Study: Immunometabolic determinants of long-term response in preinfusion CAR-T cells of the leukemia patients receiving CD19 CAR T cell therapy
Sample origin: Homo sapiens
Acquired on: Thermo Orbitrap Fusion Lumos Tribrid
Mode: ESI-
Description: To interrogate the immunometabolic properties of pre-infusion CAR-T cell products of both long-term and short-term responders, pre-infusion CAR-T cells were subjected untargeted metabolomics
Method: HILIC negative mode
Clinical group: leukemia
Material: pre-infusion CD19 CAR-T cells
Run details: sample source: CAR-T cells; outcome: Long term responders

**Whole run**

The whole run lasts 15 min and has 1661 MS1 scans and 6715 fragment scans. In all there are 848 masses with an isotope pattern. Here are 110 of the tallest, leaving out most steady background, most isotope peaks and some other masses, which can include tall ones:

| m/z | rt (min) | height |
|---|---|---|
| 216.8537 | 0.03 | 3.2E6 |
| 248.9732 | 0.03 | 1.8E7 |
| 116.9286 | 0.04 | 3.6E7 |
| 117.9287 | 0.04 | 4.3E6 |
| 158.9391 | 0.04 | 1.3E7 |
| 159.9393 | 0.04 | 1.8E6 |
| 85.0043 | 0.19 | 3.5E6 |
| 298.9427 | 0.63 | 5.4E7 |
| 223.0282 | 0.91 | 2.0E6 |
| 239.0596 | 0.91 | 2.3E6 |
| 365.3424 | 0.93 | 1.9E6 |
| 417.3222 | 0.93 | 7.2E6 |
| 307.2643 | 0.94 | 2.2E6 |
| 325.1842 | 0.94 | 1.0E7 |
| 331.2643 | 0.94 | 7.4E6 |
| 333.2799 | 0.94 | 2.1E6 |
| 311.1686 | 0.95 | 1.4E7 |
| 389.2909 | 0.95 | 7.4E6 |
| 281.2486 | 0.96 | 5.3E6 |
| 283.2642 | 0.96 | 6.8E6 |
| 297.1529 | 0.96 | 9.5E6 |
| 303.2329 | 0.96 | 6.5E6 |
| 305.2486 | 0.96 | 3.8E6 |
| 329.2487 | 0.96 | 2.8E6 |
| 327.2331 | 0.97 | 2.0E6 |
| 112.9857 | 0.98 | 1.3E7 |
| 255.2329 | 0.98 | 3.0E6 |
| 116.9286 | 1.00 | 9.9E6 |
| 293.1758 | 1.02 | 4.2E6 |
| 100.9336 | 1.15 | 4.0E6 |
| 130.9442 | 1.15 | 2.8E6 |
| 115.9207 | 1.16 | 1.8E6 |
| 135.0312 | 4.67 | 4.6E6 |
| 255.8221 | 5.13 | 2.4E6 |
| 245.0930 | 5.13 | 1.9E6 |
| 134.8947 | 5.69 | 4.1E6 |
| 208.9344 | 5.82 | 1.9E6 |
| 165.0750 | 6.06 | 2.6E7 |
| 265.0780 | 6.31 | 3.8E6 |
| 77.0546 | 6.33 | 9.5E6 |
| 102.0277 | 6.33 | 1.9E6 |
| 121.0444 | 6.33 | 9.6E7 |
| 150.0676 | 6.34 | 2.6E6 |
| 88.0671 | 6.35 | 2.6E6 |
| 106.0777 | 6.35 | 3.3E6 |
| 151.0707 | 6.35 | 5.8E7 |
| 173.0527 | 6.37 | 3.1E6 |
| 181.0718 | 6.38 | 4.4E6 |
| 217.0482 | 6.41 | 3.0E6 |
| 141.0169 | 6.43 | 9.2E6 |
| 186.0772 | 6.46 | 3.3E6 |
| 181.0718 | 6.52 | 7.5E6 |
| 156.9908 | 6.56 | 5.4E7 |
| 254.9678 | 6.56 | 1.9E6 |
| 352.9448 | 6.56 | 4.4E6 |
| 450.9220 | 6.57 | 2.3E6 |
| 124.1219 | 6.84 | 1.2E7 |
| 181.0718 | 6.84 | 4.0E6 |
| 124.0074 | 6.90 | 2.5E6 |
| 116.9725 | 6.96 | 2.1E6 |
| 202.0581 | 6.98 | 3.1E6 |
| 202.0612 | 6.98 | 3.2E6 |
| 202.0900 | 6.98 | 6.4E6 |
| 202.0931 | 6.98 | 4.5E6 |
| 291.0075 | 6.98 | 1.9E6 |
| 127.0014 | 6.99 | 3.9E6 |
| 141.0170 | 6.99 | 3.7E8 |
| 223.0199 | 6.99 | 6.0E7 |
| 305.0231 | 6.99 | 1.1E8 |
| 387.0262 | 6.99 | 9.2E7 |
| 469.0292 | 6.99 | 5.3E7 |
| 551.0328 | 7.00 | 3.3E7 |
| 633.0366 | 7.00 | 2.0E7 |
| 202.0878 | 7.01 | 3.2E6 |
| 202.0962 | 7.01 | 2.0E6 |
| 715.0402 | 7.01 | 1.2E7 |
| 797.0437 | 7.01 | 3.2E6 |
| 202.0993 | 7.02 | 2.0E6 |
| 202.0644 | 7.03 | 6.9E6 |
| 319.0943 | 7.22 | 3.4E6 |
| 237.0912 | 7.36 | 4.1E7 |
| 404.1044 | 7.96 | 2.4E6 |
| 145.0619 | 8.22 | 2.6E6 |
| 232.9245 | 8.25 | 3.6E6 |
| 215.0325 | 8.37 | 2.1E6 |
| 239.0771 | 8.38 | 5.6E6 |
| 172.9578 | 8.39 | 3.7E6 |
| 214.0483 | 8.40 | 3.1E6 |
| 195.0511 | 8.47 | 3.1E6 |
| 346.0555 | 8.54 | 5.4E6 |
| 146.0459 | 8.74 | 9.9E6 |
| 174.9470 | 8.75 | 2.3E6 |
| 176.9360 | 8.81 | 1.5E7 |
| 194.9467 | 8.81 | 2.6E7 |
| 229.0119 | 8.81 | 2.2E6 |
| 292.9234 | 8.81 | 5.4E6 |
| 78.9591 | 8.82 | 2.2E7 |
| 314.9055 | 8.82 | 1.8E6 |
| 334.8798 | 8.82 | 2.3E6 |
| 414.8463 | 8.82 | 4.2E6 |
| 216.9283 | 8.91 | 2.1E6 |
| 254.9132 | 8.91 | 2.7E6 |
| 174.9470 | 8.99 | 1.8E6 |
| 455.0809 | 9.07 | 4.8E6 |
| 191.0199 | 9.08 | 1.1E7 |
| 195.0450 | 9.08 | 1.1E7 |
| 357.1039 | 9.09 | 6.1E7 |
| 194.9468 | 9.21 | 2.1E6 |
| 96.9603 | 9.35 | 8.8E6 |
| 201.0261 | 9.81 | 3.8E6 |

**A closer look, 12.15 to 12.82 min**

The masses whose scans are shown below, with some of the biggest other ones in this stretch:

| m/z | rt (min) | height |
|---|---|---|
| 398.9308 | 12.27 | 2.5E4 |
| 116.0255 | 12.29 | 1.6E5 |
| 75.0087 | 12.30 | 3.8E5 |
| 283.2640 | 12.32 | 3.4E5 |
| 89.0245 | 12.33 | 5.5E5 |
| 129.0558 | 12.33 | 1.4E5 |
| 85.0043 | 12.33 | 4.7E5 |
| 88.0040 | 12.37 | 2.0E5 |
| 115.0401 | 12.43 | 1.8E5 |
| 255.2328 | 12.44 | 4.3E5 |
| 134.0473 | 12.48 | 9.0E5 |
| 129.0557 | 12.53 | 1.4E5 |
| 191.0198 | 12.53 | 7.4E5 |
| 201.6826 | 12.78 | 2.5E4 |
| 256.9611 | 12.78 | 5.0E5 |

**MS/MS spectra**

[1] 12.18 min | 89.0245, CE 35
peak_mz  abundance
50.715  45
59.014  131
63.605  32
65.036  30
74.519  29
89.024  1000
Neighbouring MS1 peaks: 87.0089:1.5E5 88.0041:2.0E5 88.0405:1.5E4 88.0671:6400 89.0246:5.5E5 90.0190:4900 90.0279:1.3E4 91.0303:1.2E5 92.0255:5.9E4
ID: Ion formula C3H5O3-; adduct and structure open. This scan alone may not settle the call.

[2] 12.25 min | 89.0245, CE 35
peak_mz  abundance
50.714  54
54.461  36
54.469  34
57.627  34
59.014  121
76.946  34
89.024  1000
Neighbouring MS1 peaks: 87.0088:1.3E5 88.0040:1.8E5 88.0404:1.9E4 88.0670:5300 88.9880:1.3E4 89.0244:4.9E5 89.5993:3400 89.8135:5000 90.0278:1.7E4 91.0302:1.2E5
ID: Ion formula C3H5O3-; adduct and structure open. This scan alone may not settle the call.

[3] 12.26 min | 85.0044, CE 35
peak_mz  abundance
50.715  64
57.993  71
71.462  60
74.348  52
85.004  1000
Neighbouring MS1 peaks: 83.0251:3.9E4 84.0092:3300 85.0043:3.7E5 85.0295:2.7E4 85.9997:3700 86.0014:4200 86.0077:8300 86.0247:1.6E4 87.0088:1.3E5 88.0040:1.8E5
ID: Ion formula C2HN2O2-; adduct and structure open. This scan alone may not settle the call.

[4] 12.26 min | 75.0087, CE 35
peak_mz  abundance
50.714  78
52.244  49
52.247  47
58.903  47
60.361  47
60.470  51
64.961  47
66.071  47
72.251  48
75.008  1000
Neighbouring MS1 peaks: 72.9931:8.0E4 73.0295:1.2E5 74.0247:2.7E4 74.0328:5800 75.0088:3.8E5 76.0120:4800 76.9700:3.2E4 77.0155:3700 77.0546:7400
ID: Ion formula C2H3O3-; adduct and structure open.

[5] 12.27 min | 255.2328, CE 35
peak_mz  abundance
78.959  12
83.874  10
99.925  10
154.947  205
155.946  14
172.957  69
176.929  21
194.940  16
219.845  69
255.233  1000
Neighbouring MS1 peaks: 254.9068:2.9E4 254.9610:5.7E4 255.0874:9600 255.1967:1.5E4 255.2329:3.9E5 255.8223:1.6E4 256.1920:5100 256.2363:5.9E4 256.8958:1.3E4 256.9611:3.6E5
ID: Ion formula C16H31O2-; adduct and structure open.

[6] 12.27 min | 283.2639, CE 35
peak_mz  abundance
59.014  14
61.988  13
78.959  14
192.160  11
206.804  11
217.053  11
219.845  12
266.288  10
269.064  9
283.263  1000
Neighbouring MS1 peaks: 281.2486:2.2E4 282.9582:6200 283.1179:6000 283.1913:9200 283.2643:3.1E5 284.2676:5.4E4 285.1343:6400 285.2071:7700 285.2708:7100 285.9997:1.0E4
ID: Best ion formula, uncertain: C18H35O2-.

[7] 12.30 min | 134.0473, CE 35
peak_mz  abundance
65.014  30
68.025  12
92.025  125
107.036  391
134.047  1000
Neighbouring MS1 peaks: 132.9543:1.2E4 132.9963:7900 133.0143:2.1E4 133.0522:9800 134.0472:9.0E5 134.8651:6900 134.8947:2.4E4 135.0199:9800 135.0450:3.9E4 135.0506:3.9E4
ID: Adenine, Nc1nc[nH]c2ncnc1-2; C5H5N5, [M-H]-. No standard was run. Estimated probability 0.95.
Annotated peaks: 65.014 = C3HN2- (loss of C2H3N3) | 92.025 = C4H2N3- (loss of CH2N2) | 107.036 = C4H3N4- (loss of HCN) | 134.047 = precursor
Chance of each structure for C5H5N5 [M-H]-: 95% Adenine, Nc1nc[nH]c2ncnc1-2 | 5% something else

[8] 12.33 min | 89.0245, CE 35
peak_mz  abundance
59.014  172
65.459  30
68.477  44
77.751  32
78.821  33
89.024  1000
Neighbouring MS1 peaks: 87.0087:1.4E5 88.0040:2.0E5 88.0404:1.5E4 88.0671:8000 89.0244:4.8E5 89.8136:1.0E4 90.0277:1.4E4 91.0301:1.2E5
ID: Ion C3H5O3-, likely [M-H]- of C3H6O3; structure open. This scan alone may not settle the call. Estimated probability 0.92.
Annotated peaks: 59.014 = C2H3O2- (loss of CH2O) | 89.024 = precursor
Chance of each structure for C3H6O3 [M-H]-: 26% 3-hydroxypropionic acid, O=C(O)CCO | 7% Methoxyacetic acid, COCC(=O)O | 7% Lactic acid, CC(O)C(=O)O | 6% Dihydroxyacetone, O=C(CO)CO | 3% 3-(hydroxymethyl)oxiran-2-ol, OCC1OC1O | 51% something else

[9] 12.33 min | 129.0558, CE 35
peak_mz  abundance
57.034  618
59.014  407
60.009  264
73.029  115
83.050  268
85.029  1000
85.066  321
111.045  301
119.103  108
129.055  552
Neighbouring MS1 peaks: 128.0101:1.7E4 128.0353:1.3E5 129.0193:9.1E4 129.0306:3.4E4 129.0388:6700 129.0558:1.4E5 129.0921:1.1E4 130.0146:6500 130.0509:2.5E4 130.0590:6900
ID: Ion formula C6H9O3-; adduct and structure open. Estimated probability 1.00.
Annotated peaks: 57.034 = C3H5O- (loss of C3H4O2) | 59.014 = C2H3O2- (loss of C4H6O) | 73.029 = C3H5O2- (loss of C3H4O) | 83.050 = C5H7O- (loss of CH2O2) | 85.029 = C4H5O2- (loss of C2H4O) | 85.066 = C5H9O- (loss of CO2) | 111.045 = C6H7O2- (loss of H2O) | 129.055 = precursor

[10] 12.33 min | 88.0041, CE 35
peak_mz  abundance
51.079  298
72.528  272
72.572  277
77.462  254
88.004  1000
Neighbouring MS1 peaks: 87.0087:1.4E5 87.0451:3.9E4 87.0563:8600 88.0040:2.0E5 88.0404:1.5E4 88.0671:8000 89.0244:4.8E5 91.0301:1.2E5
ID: Ion formula C2H2NO3-; adduct and structure open. This scan alone may not settle the call.

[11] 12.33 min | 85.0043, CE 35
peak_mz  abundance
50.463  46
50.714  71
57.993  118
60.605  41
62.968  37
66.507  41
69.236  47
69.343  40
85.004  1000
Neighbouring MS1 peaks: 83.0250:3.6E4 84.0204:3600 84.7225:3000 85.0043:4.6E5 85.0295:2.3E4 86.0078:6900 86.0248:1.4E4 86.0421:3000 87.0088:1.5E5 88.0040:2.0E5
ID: Ion formula C2HN2O2-; adduct and structure open. This scan alone may not settle the call.

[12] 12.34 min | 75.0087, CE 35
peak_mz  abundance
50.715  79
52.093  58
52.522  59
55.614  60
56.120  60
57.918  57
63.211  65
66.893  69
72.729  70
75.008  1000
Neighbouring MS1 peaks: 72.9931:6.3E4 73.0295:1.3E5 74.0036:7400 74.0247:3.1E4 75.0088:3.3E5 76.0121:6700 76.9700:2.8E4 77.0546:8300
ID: Ion formula C2H3O3-; adduct and structure open. This scan alone may not settle the call.

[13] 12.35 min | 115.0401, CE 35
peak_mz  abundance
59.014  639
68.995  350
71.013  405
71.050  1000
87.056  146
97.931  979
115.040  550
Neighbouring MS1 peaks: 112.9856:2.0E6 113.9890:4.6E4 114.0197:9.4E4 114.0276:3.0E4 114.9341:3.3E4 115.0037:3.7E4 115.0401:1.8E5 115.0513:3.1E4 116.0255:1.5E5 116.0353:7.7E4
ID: Ion formula C5H7O3-; adduct and structure open. Estimated probability 1.00.
Annotated peaks: 59.014 = C2H3O2- (loss of C3H4O) | 71.013 = C3H3O2- (loss of C2H4O) | 71.050 = C4H7O- (loss of CO2) | 115.040 = precursor

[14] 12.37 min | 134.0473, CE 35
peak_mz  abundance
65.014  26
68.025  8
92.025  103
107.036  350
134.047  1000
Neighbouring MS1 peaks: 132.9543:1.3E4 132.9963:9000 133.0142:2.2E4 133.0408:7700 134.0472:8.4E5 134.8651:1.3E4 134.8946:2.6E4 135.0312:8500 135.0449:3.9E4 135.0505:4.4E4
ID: Adenine, Nc1nc[nH]c2ncnc1-2; C5H5N5, [M-H]-. No standard was run. Estimated probability 0.95.
Annotated peaks: 65.014 = C3HN2- (loss of C2H3N3) | 92.025 = C4H2N3- (loss of CH2N2) | 107.036 = C4H3N4- (loss of HCN) | 134.047 = precursor
Chance of each structure for C5H5N5 [M-H]-: 95% Adenine, Nc1nc[nH]c2ncnc1-2 | 5% something else

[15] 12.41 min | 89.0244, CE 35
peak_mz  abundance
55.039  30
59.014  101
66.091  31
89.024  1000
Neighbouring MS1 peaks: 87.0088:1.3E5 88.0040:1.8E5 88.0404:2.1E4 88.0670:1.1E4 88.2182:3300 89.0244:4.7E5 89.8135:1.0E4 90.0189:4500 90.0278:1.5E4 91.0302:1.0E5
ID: Ion C3H5O3-, likely [M-H]- of C3H6O3; structure open. Estimated probability 0.91.
Annotated peaks: 59.014 = C2H3O2- (loss of CH2O) | 89.024 = precursor
Chance of each structure for C3H6O3 [M-H]-: 36% 3-hydroxypropionic acid, O=C(O)CCO | 10% Methoxyacetic acid, COCC(=O)O | 9% 3-(hydroxymethyl)oxiran-2-ol, OCC1OC1O | 45% something else

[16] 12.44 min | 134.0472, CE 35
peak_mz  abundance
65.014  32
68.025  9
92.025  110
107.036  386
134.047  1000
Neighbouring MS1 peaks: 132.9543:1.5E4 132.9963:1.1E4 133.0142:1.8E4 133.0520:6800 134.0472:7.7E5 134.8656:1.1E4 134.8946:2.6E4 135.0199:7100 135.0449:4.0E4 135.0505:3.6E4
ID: [M-H]- of Adenine (C5H5N5); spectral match. Nc1ncnc2[nH]cnc12 No standard was run, so an isomer is possible.
Annotated peaks: 65.014 = C3HN2- (loss of C2H3N3) | 92.025 = C4H2N3- (loss of CH2N2) | 107.036 = C4H3N4- (loss of HCN) | 134.047 = precursor

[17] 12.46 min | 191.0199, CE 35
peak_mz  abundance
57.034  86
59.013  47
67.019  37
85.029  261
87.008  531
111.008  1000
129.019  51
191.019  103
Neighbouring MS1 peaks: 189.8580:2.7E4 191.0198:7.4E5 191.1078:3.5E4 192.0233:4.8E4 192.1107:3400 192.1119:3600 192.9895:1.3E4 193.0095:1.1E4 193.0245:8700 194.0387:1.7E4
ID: Putatively Citric acid (C6H8O7, [M-H]-): O=C(O)CC(O)(CC(=O)O)C(=O)O A positional isomer or stereoisomer could give the same spectrum.
Annotated peaks: 57.034 = C3H5O- (loss of C3H2O6) | 59.013 = C2H3O2- acetate or sugar cross-ring ion | 67.019 = C4H3O- (loss of C2H4O6) | 85.029 = C4H5O2- (loss of C2H2O5) | 87.008 = C3H3O3- (loss of C3H4O4) | 111.008 = C5H3O3- (loss of CH4O4) | 129.019 = C5H5O4- (loss of CH2O3) | 191.019 = precursor

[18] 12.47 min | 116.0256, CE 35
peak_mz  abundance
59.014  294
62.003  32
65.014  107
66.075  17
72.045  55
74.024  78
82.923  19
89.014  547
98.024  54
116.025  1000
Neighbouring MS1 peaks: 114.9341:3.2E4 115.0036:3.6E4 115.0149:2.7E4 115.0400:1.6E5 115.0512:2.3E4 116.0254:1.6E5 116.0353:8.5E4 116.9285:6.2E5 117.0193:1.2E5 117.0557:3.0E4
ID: Ion C6H2N3-, likely [M-H]- of C6H3N3; structure open. Estimated probability 0.98.
Annotated peaks: 62.003 = C4N- (loss of C2H2N2) | 116.025 = precursor
Chance of each structure for C6H3N3 [M-H]-: 18% prop-2-ene-1,1,3-tricarbonitrile, N#CC=CC(C#N)C#N | 11% 1H-pyrrole-3,4-dicarbonitrile, N#Cc1c[nH]cc1C#N | 3% 1H-pyrrole-2,4-dicarbonitrile, N#Cc1c[nH]c(C#N)c1 | 68% something else

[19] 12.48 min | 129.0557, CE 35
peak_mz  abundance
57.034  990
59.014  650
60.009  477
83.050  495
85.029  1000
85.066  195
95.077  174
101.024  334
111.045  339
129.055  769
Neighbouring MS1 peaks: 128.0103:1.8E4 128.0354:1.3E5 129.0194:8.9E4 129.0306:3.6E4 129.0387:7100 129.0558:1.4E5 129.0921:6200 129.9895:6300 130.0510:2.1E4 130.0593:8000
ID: Ion formula C6H9O3-; adduct and structure open. Estimated probability 1.00.
Annotated peaks: 57.034 = C3H5O- (loss of C3H4O2) | 59.014 = C2H3O2- (loss of C4H6O) | 83.050 = C5H7O- (loss of CH2O2) | 85.029 = C4H5O2- (loss of C2H4O) | 85.066 = C5H9O- (loss of CO2) | 101.024 = C4H5O3- (loss of C2H4) | 111.045 = C6H7O2- (loss of H2O) | 129.055 = precursor

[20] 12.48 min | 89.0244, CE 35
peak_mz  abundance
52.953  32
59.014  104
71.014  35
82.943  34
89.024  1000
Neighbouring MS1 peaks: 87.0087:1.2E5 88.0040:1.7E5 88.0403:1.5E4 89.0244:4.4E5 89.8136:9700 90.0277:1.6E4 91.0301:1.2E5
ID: Ion C3H5O3-, likely [M-H]- of C3H6O3; structure open. Estimated probability 0.92. Likely class: Organooxygen compounds.
Annotated peaks: 59.014 = C2H3O2- (loss of CH2O) | 71.014 = C3H3O2- (loss of H2O) | 89.024 = precursor

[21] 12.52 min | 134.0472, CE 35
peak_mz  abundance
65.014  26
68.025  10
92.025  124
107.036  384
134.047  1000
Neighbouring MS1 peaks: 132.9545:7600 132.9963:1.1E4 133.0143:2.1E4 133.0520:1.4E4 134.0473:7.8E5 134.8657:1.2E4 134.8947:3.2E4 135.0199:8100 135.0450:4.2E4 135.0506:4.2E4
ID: Adenine, Nc1nc[nH]c2ncnc1-2; C5H5N5, [M-H]-. No standard was run. Estimated probability 0.95.
Annotated peaks: 65.014 = C3HN2- (loss of C2H3N3) | 92.025 = C4H2N3- (loss of CH2N2) | 107.036 = C4H3N4- (loss of HCN) | 134.047 = precursor
Chance of each structure for C5H5N5 [M-H]-: 95% Adenine, Nc1nc[nH]c2ncnc1-2 | 5% something else

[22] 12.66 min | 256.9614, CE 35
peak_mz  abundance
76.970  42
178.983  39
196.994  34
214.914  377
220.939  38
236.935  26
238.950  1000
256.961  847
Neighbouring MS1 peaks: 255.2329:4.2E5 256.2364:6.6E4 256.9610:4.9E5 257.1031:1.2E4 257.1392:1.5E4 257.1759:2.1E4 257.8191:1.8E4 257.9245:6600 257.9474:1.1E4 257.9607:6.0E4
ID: Reads as inorganic or metal-containing ion. Estimated probability 0.80.

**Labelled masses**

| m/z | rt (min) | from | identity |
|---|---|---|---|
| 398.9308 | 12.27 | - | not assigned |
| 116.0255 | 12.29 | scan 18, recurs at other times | probably C6H3N3 [M-H]- (perhaps background, or a peak's tail) |
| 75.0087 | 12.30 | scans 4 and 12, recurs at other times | probably C2H3O3- (perhaps background, or a peak's tail) |
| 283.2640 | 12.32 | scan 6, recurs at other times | tentatively C18H35O2- (perhaps background, or a peak's tail) |
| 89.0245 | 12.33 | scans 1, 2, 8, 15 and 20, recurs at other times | probably C3H6O3 [M-H]- (perhaps background, or a peak's tail) |
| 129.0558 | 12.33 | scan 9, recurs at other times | C6H9O3- (perhaps background, or a peak's tail) |
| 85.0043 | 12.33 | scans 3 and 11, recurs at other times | probably C2HN2O2- (perhaps background, or a peak's tail) |
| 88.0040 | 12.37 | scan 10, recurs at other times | probably C2H2NO3- (perhaps background, or a peak's tail) |
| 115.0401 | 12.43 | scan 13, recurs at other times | C5H7O3- (perhaps background, or a peak's tail) |
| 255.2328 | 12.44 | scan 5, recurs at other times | probably C16H31O2- (perhaps background, or a peak's tail) |
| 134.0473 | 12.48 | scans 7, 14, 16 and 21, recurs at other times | Adenine, C5H5N5 [M-H]- (perhaps background, or a peak's tail) |
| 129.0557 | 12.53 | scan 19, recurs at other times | C6H9O3- (perhaps background, or a peak's tail) |
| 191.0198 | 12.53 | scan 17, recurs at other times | putatively Citric acid, C6H8O7 [M-H]- (perhaps background, or a peak's tail) |
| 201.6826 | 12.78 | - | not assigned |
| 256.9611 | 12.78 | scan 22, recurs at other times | probably an inorganic or metal-containing ion (perhaps background, or a peak's tail) |